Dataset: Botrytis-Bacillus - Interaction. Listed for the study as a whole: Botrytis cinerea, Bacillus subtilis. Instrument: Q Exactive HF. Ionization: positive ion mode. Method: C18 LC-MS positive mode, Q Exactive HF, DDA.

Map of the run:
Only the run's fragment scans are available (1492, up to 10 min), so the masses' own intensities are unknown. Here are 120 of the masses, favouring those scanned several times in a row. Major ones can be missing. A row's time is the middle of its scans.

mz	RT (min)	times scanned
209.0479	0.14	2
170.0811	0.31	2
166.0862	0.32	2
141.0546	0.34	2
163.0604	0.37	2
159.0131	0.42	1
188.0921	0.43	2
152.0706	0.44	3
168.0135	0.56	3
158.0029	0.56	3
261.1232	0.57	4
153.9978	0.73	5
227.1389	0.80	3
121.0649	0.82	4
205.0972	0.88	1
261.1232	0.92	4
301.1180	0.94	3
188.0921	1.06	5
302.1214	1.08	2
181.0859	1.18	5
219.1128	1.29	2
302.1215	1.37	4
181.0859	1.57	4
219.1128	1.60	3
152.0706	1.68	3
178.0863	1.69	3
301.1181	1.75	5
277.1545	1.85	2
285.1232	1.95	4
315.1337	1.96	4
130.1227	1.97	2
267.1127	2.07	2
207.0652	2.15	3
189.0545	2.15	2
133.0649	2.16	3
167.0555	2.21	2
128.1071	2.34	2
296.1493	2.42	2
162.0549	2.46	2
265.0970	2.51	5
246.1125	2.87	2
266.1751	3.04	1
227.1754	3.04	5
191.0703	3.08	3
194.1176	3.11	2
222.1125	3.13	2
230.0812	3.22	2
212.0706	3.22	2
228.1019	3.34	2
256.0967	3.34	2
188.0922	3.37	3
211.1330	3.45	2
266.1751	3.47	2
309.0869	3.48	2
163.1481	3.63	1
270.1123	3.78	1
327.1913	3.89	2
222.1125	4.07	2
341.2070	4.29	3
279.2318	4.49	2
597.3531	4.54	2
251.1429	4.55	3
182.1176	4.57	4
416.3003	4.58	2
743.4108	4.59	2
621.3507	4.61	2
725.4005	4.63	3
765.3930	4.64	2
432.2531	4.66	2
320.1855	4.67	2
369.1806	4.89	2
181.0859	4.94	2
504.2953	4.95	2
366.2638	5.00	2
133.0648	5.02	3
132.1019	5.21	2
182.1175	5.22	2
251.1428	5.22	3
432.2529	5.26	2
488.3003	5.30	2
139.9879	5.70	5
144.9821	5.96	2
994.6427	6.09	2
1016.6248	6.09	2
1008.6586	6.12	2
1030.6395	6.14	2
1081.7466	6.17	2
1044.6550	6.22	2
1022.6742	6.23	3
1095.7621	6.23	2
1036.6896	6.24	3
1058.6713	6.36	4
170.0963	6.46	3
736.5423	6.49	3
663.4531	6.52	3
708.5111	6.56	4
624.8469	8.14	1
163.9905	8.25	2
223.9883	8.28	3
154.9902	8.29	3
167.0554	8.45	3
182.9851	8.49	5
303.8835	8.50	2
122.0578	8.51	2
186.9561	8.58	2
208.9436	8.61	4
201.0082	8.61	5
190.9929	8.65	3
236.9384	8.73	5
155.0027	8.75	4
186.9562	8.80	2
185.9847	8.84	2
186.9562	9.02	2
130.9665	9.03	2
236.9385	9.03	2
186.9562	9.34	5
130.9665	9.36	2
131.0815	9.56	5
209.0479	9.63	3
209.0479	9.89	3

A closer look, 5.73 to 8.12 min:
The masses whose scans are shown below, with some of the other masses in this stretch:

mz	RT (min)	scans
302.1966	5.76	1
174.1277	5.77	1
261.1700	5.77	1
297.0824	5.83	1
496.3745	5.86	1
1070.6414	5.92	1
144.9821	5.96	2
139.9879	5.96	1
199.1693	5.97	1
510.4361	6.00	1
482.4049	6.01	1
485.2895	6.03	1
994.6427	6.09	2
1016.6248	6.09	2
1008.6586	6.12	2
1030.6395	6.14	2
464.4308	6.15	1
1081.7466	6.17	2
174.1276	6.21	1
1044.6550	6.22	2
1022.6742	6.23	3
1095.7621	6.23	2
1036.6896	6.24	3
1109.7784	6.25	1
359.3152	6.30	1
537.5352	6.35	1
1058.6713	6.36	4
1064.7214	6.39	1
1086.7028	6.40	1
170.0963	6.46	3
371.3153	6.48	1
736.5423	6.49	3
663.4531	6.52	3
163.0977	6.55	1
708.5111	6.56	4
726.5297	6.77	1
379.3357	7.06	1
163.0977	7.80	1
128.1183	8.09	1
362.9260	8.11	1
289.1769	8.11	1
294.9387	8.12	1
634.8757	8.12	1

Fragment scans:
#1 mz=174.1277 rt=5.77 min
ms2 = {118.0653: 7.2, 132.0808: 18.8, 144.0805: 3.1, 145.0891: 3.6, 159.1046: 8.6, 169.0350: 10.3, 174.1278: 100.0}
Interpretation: [M+H]+ of 2,2,4-Trimethyl-1,2-dihydroquinoline (C12H15N); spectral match. CC1=CC(C)(C)Nc2ccccc21.
Annotated peaks:
  118.0653: C8H8N+ loss of C4H8
  132.0808: C9H10N+ loss of C3H6
  144.0805: C10H10N+ loss of C2H6
  145.0891: C10H11N+•
  159.1046: C11H13N+•
  174.1278: C12H16N+ precursor

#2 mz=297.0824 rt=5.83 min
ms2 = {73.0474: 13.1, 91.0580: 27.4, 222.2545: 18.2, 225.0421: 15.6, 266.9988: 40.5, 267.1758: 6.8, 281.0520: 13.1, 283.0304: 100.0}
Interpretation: Probably not a sample metabolite as such: iron adduct ion, FeC10H25O4S+.

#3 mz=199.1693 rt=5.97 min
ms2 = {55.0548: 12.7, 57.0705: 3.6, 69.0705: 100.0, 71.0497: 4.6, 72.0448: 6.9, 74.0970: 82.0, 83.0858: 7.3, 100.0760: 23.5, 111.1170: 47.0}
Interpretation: C12H23O2+; most likely C12H22O2 as [M+H]+. No structure assigned.
Annotated peaks:
  55.0548: C4H7+ loss of C8H16O2
  69.0705: C5H9+ loss of C7H14O2
  71.0497: C4H7O+ loss of C8H16O
  83.0858: C6H11+ loss of C6H12O2
  111.1170: C8H15+ loss of C4H8O2

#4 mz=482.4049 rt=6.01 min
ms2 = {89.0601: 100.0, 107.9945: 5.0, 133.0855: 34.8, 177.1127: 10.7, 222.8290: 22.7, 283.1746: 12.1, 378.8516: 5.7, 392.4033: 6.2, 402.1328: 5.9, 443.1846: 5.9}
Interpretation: C25H56NO7+; most likely C25H52O7 as [M+NH4]+. No structure assigned.
Possible structures for C25H52O7 [M+NH4]+ (probability):
  28% CCCCCCCCCCCCCOCCOCCOCCOCCOCCOCCO
  6% CCCCCCCCCCCC(C)OCCOCCOCCOCCOCCOCCO (in silico)
  66% not listed

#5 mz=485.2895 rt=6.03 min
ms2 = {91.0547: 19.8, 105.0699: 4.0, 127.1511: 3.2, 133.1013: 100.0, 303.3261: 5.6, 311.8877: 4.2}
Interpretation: Likely CCCc1ccc(C2OC(C(O)CO)C3OC(c4ccc(CCC)cc4)OC(CCC)C3O2)cc1 (C29H40O6, [M+H]+).
Annotated peaks:
  91.0547: C7H7+ benzyl/tropylium
  133.1013: C10H13+
Possible structures for C29H40O6 [M+H]+ (probability):
  86% CCCc1ccc(C2OC(C(O)CO)C3OC(c4ccc(CCC)cc4)OC(CCC)C3O2)cc1
  14% not listed

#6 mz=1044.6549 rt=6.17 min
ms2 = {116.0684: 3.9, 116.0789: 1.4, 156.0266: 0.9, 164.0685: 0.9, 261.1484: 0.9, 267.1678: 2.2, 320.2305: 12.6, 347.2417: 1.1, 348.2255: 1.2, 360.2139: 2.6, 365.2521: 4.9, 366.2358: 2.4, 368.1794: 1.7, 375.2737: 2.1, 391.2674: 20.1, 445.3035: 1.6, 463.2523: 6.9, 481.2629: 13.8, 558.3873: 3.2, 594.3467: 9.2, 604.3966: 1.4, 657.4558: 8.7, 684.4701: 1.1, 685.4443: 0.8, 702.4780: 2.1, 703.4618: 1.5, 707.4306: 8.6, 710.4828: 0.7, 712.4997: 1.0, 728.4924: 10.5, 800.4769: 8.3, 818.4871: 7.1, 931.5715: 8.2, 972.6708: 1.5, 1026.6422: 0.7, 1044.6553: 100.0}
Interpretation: Putatively Surfactin B (C52H91N7O13, [M+Na]+): C(CCCCCC1CC(=O)NC(CCC(=O)O)C(=O)NC(CC(C)C)C(=O)NC(CC(C)C)C(=O)NC(C(C)C)C(=O)NC(CC(=O)O)C(=O)NC(CC(C)C)C(=O)NC(CC(C)C)C(=O)O1)CCC(C)C Chain isomers are possible.
Annotated peaks:
  931.5715: C46H80N6NaO12+ loss of C6H11NO
  1044.6553: C52H91N7NaO13+ precursor

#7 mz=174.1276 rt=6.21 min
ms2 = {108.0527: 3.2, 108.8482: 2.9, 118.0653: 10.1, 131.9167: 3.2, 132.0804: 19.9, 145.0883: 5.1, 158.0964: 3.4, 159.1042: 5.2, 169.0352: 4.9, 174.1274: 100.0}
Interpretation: C12H16N+; most likely C12H15N as [M+H]+. No structure assigned.
Annotated peaks:
  118.0653: C8H8N+ loss of C4H8
  132.0804: C9H10N+ loss of C3H6
  145.0883: C10H11N+•
  158.0964: C11H12N+ loss of CH4
  159.1042: C11H13N+•
  174.1274: C12H16N+ precursor

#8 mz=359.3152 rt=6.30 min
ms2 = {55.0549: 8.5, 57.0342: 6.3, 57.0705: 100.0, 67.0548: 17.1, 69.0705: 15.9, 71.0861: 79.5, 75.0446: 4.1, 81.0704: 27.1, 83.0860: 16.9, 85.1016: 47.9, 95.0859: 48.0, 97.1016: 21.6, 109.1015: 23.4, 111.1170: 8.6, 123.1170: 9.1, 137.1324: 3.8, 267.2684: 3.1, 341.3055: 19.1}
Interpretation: C21H42O4, seen as [M+H]+: MG 18:0.
Annotated peaks:
  55.0549: C4H7+
  57.0342: C3H5O+
  57.0705: C4H9+
  67.0548: C5H7+
  69.0705: C5H9+
  71.0861: C5H11+
  75.0446: C3H7O2+
  81.0704: C6H9+
  83.0860: C6H11+
  85.1016: C6H13+
  95.0859: C7H11+
  97.1016: C7H13+
  109.1015: C8H13+
  111.1170: C8H15+
  123.1170: C9H15+
  137.1324: C10H17+
  341.3055: C21H41O3+ loss of H2O

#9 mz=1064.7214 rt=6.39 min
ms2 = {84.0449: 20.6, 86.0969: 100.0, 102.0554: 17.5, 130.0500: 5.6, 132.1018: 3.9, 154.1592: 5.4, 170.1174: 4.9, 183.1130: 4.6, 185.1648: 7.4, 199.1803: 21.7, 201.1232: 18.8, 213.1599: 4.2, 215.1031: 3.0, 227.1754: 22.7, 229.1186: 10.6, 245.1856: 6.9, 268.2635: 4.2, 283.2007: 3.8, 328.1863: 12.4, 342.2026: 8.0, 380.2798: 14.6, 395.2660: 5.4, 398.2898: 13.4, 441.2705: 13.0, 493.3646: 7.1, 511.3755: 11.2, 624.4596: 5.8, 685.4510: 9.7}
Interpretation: Level 3: related to the [M+H]+ ion of Surfactin B, CC(C)CCCCCCCCC1CC(=O)NC(CCC(=O)O)C(=O)NC(CC(C)C)C(=O)NC(CC(C)C)C(=O)NC(C(C)C)C(=O)NC(CC(=O)O)C(=O)NC(CC(C)C)C(=O)NC(CC(C)C)C(=O)O1, with +C3H6 (+42.0470 Da). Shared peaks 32, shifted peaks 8. Ion C55H98N7O13+, neutral C55H97N7O13. Most simply C3H6 more (longer chain), position undetermined.
Annotated peaks:
  84.0449: C4H6NO+
  86.0969: C5H12N+
  102.0554: C4H8NO2+
  130.0500: C5H8NO3+
  132.1018: C6H14NO2+
  154.1592: C10H20N+
  170.1174: C9H16NO2+
  183.1130: C9H15N2O2+
  185.1648: C10H21N2O+
  199.1803: C11H23N2O+
  201.1232: C9H17N2O3+
  213.1599: C11H21N2O2+
  215.1031: C9H15N2O4+
  227.1754: C12H23N2O2+
  229.1186: C10H17N2O4+
  245.1856: C12H25N2O3+
  268.2635: C17H34NO+
  342.2026: C16H28N3O5+
  380.2798: C22H38NO4+

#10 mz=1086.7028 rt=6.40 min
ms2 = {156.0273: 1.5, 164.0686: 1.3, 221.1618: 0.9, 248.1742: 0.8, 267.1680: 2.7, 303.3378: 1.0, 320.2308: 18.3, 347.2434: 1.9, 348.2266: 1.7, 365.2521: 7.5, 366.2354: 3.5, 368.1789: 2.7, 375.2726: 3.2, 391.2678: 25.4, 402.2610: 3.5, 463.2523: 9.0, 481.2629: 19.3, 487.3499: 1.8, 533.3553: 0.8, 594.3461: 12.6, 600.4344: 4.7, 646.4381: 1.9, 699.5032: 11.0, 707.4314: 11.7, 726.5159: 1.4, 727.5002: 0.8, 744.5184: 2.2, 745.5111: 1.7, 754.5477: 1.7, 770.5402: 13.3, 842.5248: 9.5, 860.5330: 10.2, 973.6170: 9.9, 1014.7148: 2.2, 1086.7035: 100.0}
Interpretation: Comes out with scan 9, and the two masses fit one molecule, C55H97N7O13, as [M+H]+ there and [M+Na]+ here. The ion is then C55H97N7NaO13+.
Annotated peaks:
  267.1680: C12H24N2NaO3+
  348.2266: C17H31N3NaO3+
  366.2354: C14H32N5O6+
  487.3499: C24H47N4O6+
  1086.7035: C55H97N7NaO13+ precursor

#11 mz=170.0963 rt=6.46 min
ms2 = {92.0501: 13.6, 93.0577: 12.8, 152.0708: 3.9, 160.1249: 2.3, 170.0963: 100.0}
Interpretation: Composition C12H12N+; not identified further.
Annotated peaks:
  92.0501: C6H6N+ loss of C6H6
  93.0577: C6H7N+•
  170.0963: C12H12N+ precursor

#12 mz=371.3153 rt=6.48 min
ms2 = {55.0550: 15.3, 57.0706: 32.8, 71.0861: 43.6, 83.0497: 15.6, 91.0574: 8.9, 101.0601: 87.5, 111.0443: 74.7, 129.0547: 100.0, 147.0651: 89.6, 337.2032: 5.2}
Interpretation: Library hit: Di(2-ethylhexyl) adipate; C22H42O4; [M+H]+; CCCCC(CC)COC(=O)CCCCC(=O)OCC(CC)CCCC.
Annotated peaks:
  55.0550: C4H7+
  57.0706: C4H9+ from *CCCC
  71.0861: C5H11+
  83.0497: C5H7O+
  101.0601: C5H9O2+
  111.0443: C6H7O2+
  129.0547: C6H9O3+
  147.0651: C6H11O4+

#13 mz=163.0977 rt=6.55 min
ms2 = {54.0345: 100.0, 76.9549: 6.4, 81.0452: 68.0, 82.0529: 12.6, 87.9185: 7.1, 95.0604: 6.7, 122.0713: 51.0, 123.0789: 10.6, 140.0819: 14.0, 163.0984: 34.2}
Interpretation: Composition C8H11N4+; not identified further.
Annotated peaks:
  54.0345: C3H4N+ loss of C5H7N3
  81.0452: C4H5N2+ loss of C4H6N2
  95.0604: C5H7N2+ loss of C3H4N2
  122.0713: C6H8N3+ loss of C2H3N
  123.0789: C6H9N3+•
  163.0984: C8H11N4+ precursor

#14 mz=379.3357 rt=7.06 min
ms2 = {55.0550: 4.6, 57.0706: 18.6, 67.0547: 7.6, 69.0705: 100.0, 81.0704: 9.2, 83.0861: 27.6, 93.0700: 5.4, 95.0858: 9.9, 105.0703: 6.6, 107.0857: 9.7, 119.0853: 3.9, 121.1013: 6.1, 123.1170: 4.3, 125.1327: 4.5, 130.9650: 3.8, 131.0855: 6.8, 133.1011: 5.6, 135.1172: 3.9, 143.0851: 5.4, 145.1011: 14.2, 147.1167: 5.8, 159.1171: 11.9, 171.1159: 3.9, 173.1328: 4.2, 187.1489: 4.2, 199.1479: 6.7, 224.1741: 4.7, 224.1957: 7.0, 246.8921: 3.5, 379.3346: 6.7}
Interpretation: Composition C28H43+; not identified further. Likely class: Steroids and steroid derivatives.
Annotated peaks:
  55.0550: C4H7+
  57.0706: C4H9+
  67.0547: C5H7+
  69.0705: C5H9+
  81.0704: C6H9+
  83.0861: C6H11+
  93.0700: C7H9+
  95.0858: C7H11+
  105.0703: C8H9+
  107.0857: C8H11+
  121.1013: C9H13+
  123.1170: C9H15+
  125.1327: C9H17+
  131.0855: C10H11+
  133.1011: C10H13+
  143.0851: C11H11+
  145.1011: C11H13+
  147.1167: C11H15+
  159.1171: C12H15+
  173.1328: C13H17+
  187.1489: C14H19+ loss of C14H24
  199.1479: C15H19+ loss of C13H24
  379.3346: C28H43+ precursor
Possible structures (probability):
  26% Ergosterol, CC(C)C(C)C=CC(C)C1CCC2C3=CC=C4CC(O)CCC4(C)C3CCC21C as [M+H-H2O]+
  8% CC(C)C(C)C=CC(C)C1CCC2C3C(O)C=C4CC(O)CCC4(C)C3CCC12C as [M+H-2H2O]+
  4% CC1=C(C=CC2=CCCC3(C)C2CCC3C(C)C=CC(C)C(C)C)CC(O)CC1 as [M+H-H2O]+
  3% ergosta-7,22-diene-3beta,6beta-diol, CC(C)C(C)C=CC(C)C1CCC2C3=CC(O)C4CC(O)CCC4(C)C3CCC21C as [M+H-2H2O]+
  59% not listed

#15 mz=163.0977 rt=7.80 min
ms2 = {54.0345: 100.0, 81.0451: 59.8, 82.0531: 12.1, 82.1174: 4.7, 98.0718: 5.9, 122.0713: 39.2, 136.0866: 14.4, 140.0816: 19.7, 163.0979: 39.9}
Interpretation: Composition C8H11N4+; not identified further.
Annotated peaks:
  54.0345: C3H4N+ loss of C5H7N3
  81.0451: C4H5N2+ loss of C4H6N2
  98.0718: C4H8N3+ loss of C4H3N
  122.0713: C6H8N3+ loss of C2H3N
  136.0866: C7H10N3+ loss of HCN
  163.0979: C8H11N4+ precursor

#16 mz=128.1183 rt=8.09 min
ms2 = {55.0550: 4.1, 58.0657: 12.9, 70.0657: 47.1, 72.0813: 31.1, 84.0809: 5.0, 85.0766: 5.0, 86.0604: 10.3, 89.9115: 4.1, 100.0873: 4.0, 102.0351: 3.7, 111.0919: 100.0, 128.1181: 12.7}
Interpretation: C6H14N3+; most likely C6H13N3 as [M+H]+. No structure assigned.
Annotated peaks:
  55.0550: C4H7+ loss of C2H7N3
  58.0657: C3H8N+ loss of C3H6N2
  70.0657: C4H8N+ loss of C2H6N2
  72.0813: C4H10N+ loss of C2H4N2
  84.0809: C5H10N+ loss of CH4N2
  85.0766: C4H9N2+ loss of C2H5N
  100.0873: C4H10N3+ loss of C2H4
  111.0919: C6H11N2+ loss of NH3
  128.1181: C6H14N3+ precursor

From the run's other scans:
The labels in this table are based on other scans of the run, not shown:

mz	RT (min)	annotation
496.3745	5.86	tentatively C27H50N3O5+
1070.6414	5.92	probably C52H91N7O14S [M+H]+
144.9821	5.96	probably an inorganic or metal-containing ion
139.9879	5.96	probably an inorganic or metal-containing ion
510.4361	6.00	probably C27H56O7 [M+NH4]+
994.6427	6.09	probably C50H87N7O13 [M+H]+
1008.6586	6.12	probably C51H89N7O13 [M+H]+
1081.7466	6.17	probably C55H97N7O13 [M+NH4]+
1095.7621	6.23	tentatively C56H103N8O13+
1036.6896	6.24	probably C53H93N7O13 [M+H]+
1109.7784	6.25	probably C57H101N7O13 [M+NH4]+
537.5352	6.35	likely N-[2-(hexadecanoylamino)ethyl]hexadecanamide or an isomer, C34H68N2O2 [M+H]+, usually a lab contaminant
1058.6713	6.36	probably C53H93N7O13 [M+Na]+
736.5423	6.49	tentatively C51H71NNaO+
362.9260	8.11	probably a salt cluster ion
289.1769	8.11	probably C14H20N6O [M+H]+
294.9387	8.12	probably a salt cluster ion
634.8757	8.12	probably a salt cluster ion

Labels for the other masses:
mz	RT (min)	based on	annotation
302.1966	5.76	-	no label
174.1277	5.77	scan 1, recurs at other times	putatively 2,2,4-Trimethyl-1,2-dihydroquinoline, C12H15N [M+H]+, usually a lab contaminant (perhaps background, or a peak's tail)
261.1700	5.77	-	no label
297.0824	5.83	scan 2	probably an iron adduct ion
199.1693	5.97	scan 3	probably C12H22O2 [M+H]+
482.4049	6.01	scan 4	probably C25H52O7 [M+NH4]+
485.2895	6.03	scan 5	likely CCCc1ccc(C2OC(C(O)CO)C3OC(c4ccc(CCC)cc4)OC(CCC)C3O2)cc1, C29H40O6 [M+H]+
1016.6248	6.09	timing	probably [M+Na]+ of the molecule that gives 994.6427 (C50H87N7O13)
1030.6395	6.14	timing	probably [M+Na]+ of the molecule that gives 1008.6586 (C51H89N7O13)
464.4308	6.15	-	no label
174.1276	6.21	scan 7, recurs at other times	probably C12H15N [M+H]+ (perhaps background, or a peak's tail)
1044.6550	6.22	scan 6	putatively Surfactin B or an isomer, C52H91N7O13 [M+Na]+
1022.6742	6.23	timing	probably [M+H]+ of the molecule that gives 1044.6550 (putatively Surfactin B or an isomer)
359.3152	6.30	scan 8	putatively MG 18:0, C21H42O4 [M+H]+
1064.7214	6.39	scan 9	probably C55H97N7O13 [M+H]+
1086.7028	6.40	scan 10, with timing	probably [M+Na]+ of the molecule that gives 1064.7214 (C55H97N7O13)
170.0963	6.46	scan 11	C12H12N+
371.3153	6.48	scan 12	putatively Di(2-ethylhexyl) adipate, C22H42O4 [M+H]+, usually a lab contaminant
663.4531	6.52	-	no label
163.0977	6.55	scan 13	C8H11N4+
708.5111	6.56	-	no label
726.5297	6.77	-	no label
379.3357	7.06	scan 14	C28H43+
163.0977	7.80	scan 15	C8H11N4+
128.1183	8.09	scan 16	probably C6H13N3 [M+H]+

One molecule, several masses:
- At 6.09 min, 2 masses probably come from one molecule, C50H87N7O13: 994.6427 [M+H]+ and 1016.6248 [M+Na]+.
- At 6.12 min, 2 masses probably come from one molecule, C51H89N7O13: 1008.6586 [M+H]+ and 1030.6395 [M+Na]+.
- At 6.22 min, 2 masses probably come from one molecule, putatively Surfactin B or an isomer (C52H91N7O13): 1044.6550 [M+Na]+ and 1022.6742 [M+H]+.
- At 6.39 min, 2 masses probably come from one molecule, C55H97N7O13: 1064.7214 [M+H]+ and 1086.7028 [M+Na]+.